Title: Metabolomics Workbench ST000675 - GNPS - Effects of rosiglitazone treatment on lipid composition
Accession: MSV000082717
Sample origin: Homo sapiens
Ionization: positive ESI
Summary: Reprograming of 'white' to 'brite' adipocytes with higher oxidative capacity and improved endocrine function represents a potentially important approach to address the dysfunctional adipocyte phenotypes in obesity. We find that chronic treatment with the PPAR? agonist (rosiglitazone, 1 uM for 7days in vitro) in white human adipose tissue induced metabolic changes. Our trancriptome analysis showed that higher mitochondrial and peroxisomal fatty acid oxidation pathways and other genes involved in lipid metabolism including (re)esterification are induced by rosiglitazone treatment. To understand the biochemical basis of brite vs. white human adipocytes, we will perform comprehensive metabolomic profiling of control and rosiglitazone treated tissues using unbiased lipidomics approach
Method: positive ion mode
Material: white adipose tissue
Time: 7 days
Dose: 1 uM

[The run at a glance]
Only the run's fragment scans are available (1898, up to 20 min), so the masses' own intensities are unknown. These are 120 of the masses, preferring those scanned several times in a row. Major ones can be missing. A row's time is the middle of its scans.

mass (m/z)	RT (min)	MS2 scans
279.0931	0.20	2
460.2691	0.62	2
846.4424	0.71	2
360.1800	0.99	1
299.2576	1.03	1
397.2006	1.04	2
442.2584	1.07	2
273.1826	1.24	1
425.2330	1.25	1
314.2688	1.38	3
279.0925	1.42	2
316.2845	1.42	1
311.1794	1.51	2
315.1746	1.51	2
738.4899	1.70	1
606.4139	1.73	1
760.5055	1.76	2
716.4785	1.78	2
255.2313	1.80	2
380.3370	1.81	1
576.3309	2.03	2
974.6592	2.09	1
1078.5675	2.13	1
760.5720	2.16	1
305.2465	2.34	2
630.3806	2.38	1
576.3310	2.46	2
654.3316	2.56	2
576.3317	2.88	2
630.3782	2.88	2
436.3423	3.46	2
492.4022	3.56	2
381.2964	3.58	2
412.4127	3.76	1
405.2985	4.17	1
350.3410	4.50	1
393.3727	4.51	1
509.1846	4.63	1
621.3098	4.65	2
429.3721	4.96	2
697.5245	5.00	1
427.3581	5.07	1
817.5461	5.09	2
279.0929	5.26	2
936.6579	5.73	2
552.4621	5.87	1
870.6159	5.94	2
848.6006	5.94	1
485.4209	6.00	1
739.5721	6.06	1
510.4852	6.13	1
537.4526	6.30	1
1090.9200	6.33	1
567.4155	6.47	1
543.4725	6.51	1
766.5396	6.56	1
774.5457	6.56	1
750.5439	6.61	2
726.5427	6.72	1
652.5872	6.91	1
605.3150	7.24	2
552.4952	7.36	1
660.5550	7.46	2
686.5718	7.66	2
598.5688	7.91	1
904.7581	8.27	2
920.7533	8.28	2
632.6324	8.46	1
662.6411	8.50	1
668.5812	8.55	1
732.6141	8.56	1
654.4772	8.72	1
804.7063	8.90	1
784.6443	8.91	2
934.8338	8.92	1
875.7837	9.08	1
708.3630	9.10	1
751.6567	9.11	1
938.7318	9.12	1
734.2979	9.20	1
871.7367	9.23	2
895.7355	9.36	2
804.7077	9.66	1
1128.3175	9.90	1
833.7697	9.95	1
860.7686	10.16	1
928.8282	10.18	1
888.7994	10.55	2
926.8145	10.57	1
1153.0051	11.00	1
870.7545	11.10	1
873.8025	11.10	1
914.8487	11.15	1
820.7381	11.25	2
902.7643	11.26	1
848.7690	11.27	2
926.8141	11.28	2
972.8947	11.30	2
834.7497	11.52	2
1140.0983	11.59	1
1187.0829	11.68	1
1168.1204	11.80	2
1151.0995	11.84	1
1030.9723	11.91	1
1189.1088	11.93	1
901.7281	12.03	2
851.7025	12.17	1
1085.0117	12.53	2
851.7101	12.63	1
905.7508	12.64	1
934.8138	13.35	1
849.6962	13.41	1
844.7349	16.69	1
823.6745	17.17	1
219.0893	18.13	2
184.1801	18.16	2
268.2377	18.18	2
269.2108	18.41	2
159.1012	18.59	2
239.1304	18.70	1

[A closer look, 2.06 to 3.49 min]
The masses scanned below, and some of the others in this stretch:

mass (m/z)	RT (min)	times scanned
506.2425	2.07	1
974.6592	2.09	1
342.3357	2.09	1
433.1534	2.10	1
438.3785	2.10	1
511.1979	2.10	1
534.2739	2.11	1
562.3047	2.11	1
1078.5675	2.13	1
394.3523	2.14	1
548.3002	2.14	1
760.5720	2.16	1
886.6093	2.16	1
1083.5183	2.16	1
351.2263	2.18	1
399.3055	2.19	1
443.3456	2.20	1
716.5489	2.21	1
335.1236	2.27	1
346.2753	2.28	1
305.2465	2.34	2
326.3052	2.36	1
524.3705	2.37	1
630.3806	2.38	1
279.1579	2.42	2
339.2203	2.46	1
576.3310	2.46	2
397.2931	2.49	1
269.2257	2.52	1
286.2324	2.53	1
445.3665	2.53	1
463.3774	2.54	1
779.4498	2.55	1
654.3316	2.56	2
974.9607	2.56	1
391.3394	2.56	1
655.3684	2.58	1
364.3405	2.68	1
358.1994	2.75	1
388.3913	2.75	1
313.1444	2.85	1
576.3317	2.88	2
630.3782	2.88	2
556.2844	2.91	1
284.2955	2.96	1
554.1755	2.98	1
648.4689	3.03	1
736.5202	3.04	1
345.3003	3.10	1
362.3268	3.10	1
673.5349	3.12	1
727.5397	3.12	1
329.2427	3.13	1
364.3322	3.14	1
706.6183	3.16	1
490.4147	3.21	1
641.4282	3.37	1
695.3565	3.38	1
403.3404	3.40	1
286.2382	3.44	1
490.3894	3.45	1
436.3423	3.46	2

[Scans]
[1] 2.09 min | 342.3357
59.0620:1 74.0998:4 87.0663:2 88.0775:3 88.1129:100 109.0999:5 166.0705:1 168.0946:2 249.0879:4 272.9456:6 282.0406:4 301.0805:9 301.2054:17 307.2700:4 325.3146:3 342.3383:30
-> Best ion formula, uncertain: C21H44NO2+.

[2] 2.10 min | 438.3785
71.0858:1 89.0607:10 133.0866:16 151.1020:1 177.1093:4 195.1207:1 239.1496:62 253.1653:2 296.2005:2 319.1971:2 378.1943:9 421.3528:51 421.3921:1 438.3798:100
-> Fragments: 421.3528 C23H49O6+, 239.1496 C10H23O6+. Likely formula C23H48O6 ([M+NH4]+, ion C23H52NO6+). Likely class: Organooxygen compounds.
Possible structures for C23H48O6 [M+NH4]+ (probability):
  2-[2-[2-[2-(2-tridecoxyethoxy)ethoxy]ethoxy]ethoxy]ethanol, CCCCCCCCCCCCCOCCOCCOCCOCCOCCO, p=0.20
  CCCCCCCCCCCC(C)OCCOCCOCCOCCOCCO (in silico), p=0.08
  CC(C)CC(C)CCCC(C)CCOCCOCCOCCOCCOCCO, p=0.03
  something else, p=0.69

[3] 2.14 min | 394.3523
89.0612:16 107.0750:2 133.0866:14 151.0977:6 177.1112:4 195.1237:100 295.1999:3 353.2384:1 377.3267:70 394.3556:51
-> Likely formula C21H44O5 ([M+NH4]+, ion C21H48NO5+). Likely class: Organooxygen compounds.
Possible structures for C21H44O5 [M+NH4]+ (probability):
  2-[2-[2-(2-tridecoxyethoxy)ethoxy]ethoxy]ethanol, CCCCCCCCCCCCCOCCOCCOCCOCCO, p=0.26
  2-[2-[2-[2-(11-methyldodecoxy)ethoxy]ethoxy]ethoxy]ethanol, CC(C)CCCCCCCCCCOCCOCCOCCOCCO, p=0.03
  something else, p=0.71

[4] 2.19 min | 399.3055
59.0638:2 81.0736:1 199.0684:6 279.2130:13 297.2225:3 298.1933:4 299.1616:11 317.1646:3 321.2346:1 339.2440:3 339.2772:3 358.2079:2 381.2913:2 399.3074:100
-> Comes out with scan 3, and together they fit one molecule, C21H44O5, as [M+NH4]+ there and [M+Na]+ here. The ion is then C21H44NaO5+.

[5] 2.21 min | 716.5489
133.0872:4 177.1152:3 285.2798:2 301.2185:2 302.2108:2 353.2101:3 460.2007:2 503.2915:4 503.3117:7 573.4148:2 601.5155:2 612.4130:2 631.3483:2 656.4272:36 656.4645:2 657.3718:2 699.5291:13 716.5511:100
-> Likely formula C36H74O12 ([M+NH4]+, ion C36H78NO12+).

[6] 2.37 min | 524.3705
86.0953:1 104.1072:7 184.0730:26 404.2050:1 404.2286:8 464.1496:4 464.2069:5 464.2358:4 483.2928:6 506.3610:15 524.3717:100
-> lysophosphatidylcholine; LPC 18:0; C26H54NO7P; [M+H]+. The spectrum gives chain length, not branching or attachment site.

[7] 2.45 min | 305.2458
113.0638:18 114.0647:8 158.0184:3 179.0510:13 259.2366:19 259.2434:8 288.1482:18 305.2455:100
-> Best ion formula, uncertain: C18H34NaO2+. Another ion of the same compound would help confirm this.

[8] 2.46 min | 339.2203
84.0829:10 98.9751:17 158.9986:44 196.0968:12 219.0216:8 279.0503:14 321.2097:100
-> Likely metal adduct ion.

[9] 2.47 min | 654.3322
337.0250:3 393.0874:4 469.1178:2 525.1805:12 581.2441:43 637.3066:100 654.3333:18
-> Tentatively CC(C)(C)c1ccc(OP2(=O)OCC3(CO2)COP(=O)(Oc2ccc(C(C)(C)C)cc2C(C)(C)C)OC3)c(C(C)(C)C)c1 (C33H50O8P2, [M+NH4]+).
Possible structures for C33H50O8P2 [M+NH4]+ (probability):
  CC(C)(C)c1ccc(OP2(=O)OCC3(CO2)COP(=O)(Oc2ccc(C(C)(C)C)cc2C(C)(C)C)OC3)c(C(C)(C)C)c1, p=0.63
  something else, p=0.37

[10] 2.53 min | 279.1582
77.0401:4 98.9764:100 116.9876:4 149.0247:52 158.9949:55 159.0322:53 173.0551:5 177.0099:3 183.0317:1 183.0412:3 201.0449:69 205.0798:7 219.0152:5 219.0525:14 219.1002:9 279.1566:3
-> Probably not a sample metabolite as such: calcium adduct ion, CaC10H27N2O4+.

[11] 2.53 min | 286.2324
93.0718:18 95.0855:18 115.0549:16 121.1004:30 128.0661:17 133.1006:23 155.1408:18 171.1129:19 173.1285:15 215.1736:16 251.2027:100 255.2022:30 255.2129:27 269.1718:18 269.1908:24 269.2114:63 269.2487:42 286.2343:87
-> Small ions: 95.0855 C7H11+.

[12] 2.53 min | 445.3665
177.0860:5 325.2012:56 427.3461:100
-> Best ion formula, uncertain: C29H49O3+. Another ion of the same compound would help confirm this.

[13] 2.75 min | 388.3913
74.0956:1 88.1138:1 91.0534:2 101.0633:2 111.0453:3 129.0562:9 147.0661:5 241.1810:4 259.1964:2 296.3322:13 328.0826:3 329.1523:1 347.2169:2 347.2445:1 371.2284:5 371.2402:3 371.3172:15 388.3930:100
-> Ion formula C27H50N+; adduct and structure open.

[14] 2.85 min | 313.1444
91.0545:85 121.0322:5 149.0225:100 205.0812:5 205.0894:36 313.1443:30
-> Peaks explained: 149.0225 C8H5O3+, 91.0545 C7H7+. Benzyl butyl phthalate, CCCCOC(=O)c1ccccc1C(=O)OCc1ccccc1 or a close isomer (C19H20O4, [M+H]+).
Possible structures for C19H20O4 [M+H]+ (probability):
  Benzyl butyl phthalate, CCCCOC(=O)c1ccccc1C(=O)OCc1ccccc1, p=0.39
  1-O-benzyl 2-O-(2-methylpropyl) benzene-1,2-dicarboxylate, CC(C)COC(=O)c1ccccc1C(=O)OCc1ccccc1, p=0.06
  Neopentyl glycol dibenzoate, CC(C)(COC(=O)c1ccccc1)COC(=O)c1ccccc1, p=0.03
  something else, p=0.52

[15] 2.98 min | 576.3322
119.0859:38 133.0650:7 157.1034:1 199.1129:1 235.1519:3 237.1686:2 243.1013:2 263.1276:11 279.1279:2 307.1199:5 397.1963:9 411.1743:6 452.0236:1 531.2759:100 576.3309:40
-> Losses from the precursor: C2H7N to 531.2759. Small ions: 119.0859 C9H11+.

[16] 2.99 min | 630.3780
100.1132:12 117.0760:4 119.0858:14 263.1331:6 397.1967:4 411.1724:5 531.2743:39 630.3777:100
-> Small ions: 119.0858 C9H11+, 100.1132 C6H14N+.

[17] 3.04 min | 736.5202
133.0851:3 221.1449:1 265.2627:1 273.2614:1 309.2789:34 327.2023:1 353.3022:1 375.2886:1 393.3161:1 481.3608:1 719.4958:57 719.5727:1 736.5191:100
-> Candidate ion formulas, none certain: C44H70N3O6+, score 0.11. Losses from the precursor: NH3 to 719.4958.

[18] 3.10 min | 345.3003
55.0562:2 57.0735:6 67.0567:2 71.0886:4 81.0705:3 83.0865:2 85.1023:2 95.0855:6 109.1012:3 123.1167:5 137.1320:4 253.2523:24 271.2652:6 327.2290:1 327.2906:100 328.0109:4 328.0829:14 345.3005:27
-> Fragments: 327.2906 C20H39O3+, 271.2652 C17H35O2+, 253.2523 C17H33O+. Ion formula C20H41O4+; adduct and structure open.

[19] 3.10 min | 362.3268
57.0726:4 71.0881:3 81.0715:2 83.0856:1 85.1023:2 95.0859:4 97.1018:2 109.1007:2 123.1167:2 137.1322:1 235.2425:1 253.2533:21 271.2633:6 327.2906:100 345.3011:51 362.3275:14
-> Ion formula C20H44NO4+; adduct and structure open. Likely class: Glycerolipids.

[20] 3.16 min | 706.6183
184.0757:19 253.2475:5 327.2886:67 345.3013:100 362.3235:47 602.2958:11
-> A weak lead: MG 17:0, C20H40O4, [2M+NH4]+. Another ion of the same compound would help confirm this.

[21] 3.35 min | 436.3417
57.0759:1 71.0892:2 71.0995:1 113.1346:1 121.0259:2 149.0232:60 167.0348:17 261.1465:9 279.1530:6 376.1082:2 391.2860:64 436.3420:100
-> Likely formula C26H42O4 ([M+NH4]+, ion C26H46NO4+).

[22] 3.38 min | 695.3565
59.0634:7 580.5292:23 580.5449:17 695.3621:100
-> Best ion formula, uncertain: C35H57N2O8P2+. Another ion of the same compound would help confirm this.

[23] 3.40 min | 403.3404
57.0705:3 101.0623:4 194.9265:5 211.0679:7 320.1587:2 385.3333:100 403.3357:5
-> Likely formula C23H46O5 ([M+H]+, ion C23H47O5+).
Possible structures for C23H46O5 [M+H]+ (probability):
  [3-hydroxy-2,2-bis(hydroxymethyl)propyl] octadecanoate, CCCCCCCCCCCCCCCCCC(=O)OCC(CO)(CO)CO, p=0.16
  CC(CCC(C(=O)OCC(CO)(CO)CO)C(C)CC(C)(C)C)CC(C)(C)C, p=0.04
  something else, p=0.80

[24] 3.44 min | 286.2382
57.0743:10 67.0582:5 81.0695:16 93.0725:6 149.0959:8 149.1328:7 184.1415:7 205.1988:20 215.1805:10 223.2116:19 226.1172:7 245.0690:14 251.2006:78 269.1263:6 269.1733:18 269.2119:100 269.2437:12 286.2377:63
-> Best ion formula, uncertain: C16H32NO3+.

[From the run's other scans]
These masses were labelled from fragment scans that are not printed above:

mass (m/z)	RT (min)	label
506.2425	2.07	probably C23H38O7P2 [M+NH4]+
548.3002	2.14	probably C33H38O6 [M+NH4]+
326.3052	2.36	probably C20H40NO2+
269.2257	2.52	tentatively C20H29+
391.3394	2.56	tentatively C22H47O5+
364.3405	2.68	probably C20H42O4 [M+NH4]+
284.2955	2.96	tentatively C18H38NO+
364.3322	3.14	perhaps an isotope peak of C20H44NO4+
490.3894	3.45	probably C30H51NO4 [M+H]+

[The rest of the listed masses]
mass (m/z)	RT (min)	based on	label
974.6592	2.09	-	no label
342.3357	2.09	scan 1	tentatively C21H44NO2+
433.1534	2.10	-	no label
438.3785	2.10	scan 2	probably C23H48O6 [M+NH4]+, in a PEG-type series, so probably a contaminant
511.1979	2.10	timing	probably [M+Na]+ of the molecule that gives 506.2425 (C23H38O7P2)
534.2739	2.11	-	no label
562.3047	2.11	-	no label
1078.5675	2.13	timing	probably [2M+NH4]+ of the molecule that gives 548.3002 (C33H38O6)
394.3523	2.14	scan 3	probably C21H44O5 [M+NH4]+, in a PEG-type series, so probably a contaminant
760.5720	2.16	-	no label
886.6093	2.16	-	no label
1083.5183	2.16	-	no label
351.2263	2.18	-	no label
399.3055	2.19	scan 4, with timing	probably [M+Na]+ of the molecule that gives 394.3523 (C21H44O5), in a PEG-type series, so probably a contaminant
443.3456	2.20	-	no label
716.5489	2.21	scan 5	probably C36H74O12 [M+NH4]+
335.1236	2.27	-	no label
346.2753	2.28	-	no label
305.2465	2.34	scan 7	tentatively C18H34NaO2+
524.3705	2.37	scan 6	LPC 18:0, C26H54NO7P [M+H]+
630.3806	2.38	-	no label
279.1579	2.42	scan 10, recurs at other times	probably a calcium adduct ion (perhaps background, or a peak's tail)
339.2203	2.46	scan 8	probably a metal adduct ion
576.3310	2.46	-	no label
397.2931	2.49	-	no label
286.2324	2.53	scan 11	no label
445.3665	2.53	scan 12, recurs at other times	tentatively C29H49O3+ (perhaps background, or a peak's tail)
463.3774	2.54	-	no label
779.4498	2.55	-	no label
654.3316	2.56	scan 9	tentatively CC(C)(C)c1ccc(OP2(=O)OCC3(CO2)COP(=O)(Oc2ccc(C(C)(C)C)cc2C(C)(C)C)OC3)c(C(C)(C)C)c1, C33H50O8P2 [M+NH4]+, usually a lab contaminant
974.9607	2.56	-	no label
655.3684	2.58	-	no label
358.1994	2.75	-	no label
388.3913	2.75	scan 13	probably C27H50N+
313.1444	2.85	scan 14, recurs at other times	Benzyl butyl phthalate or an isomer, C19H20O4 [M+H]+, usually a lab contaminant (perhaps background, or a peak's tail)
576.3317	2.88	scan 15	no label
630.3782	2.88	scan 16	no label
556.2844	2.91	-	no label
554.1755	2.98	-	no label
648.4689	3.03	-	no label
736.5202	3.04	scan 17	no label
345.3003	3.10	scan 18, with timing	probably [M+H]+ of the molecule that gives 706.6183 (tentatively MG 17:0)
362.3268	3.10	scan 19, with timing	probably [M+NH4]+ of the molecule that gives 706.6183 (tentatively MG 17:0)
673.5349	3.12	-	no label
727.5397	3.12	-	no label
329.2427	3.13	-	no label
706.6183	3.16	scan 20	tentatively MG 17:0, C20H40O4 [2M+NH4]+
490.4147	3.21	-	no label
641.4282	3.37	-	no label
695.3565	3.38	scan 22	tentatively C35H57N2O8P2+
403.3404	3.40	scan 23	probably C23H46O5 [M+H]+
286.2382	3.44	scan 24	tentatively C16H32NO3+
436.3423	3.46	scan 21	probably C26H42O4 [M+NH4]+

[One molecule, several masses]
- At 2.07 min, 2 masses probably come from one molecule, C23H38O7P2: 506.2425 [M+NH4]+ and 511.1979 [M+Na]+.
- At 2.14 min, 2 masses probably come from one molecule, C21H44O5, in a PEG-type series, so probably a contaminant: 394.3523 [M+NH4]+ and 399.3055 [M+Na]+.
- At 2.14 min, 2 masses probably come from one molecule, C33H38O6: 548.3002 [M+NH4]+ and 1078.5675 [2M+NH4]+.
- At 3.16 min, 3 masses probably come from one molecule, tentatively MG 17:0 (C20H40O4): 706.6183 [2M+NH4]+, 345.3003 [M+H]+ and 362.3268 [M+NH4]+.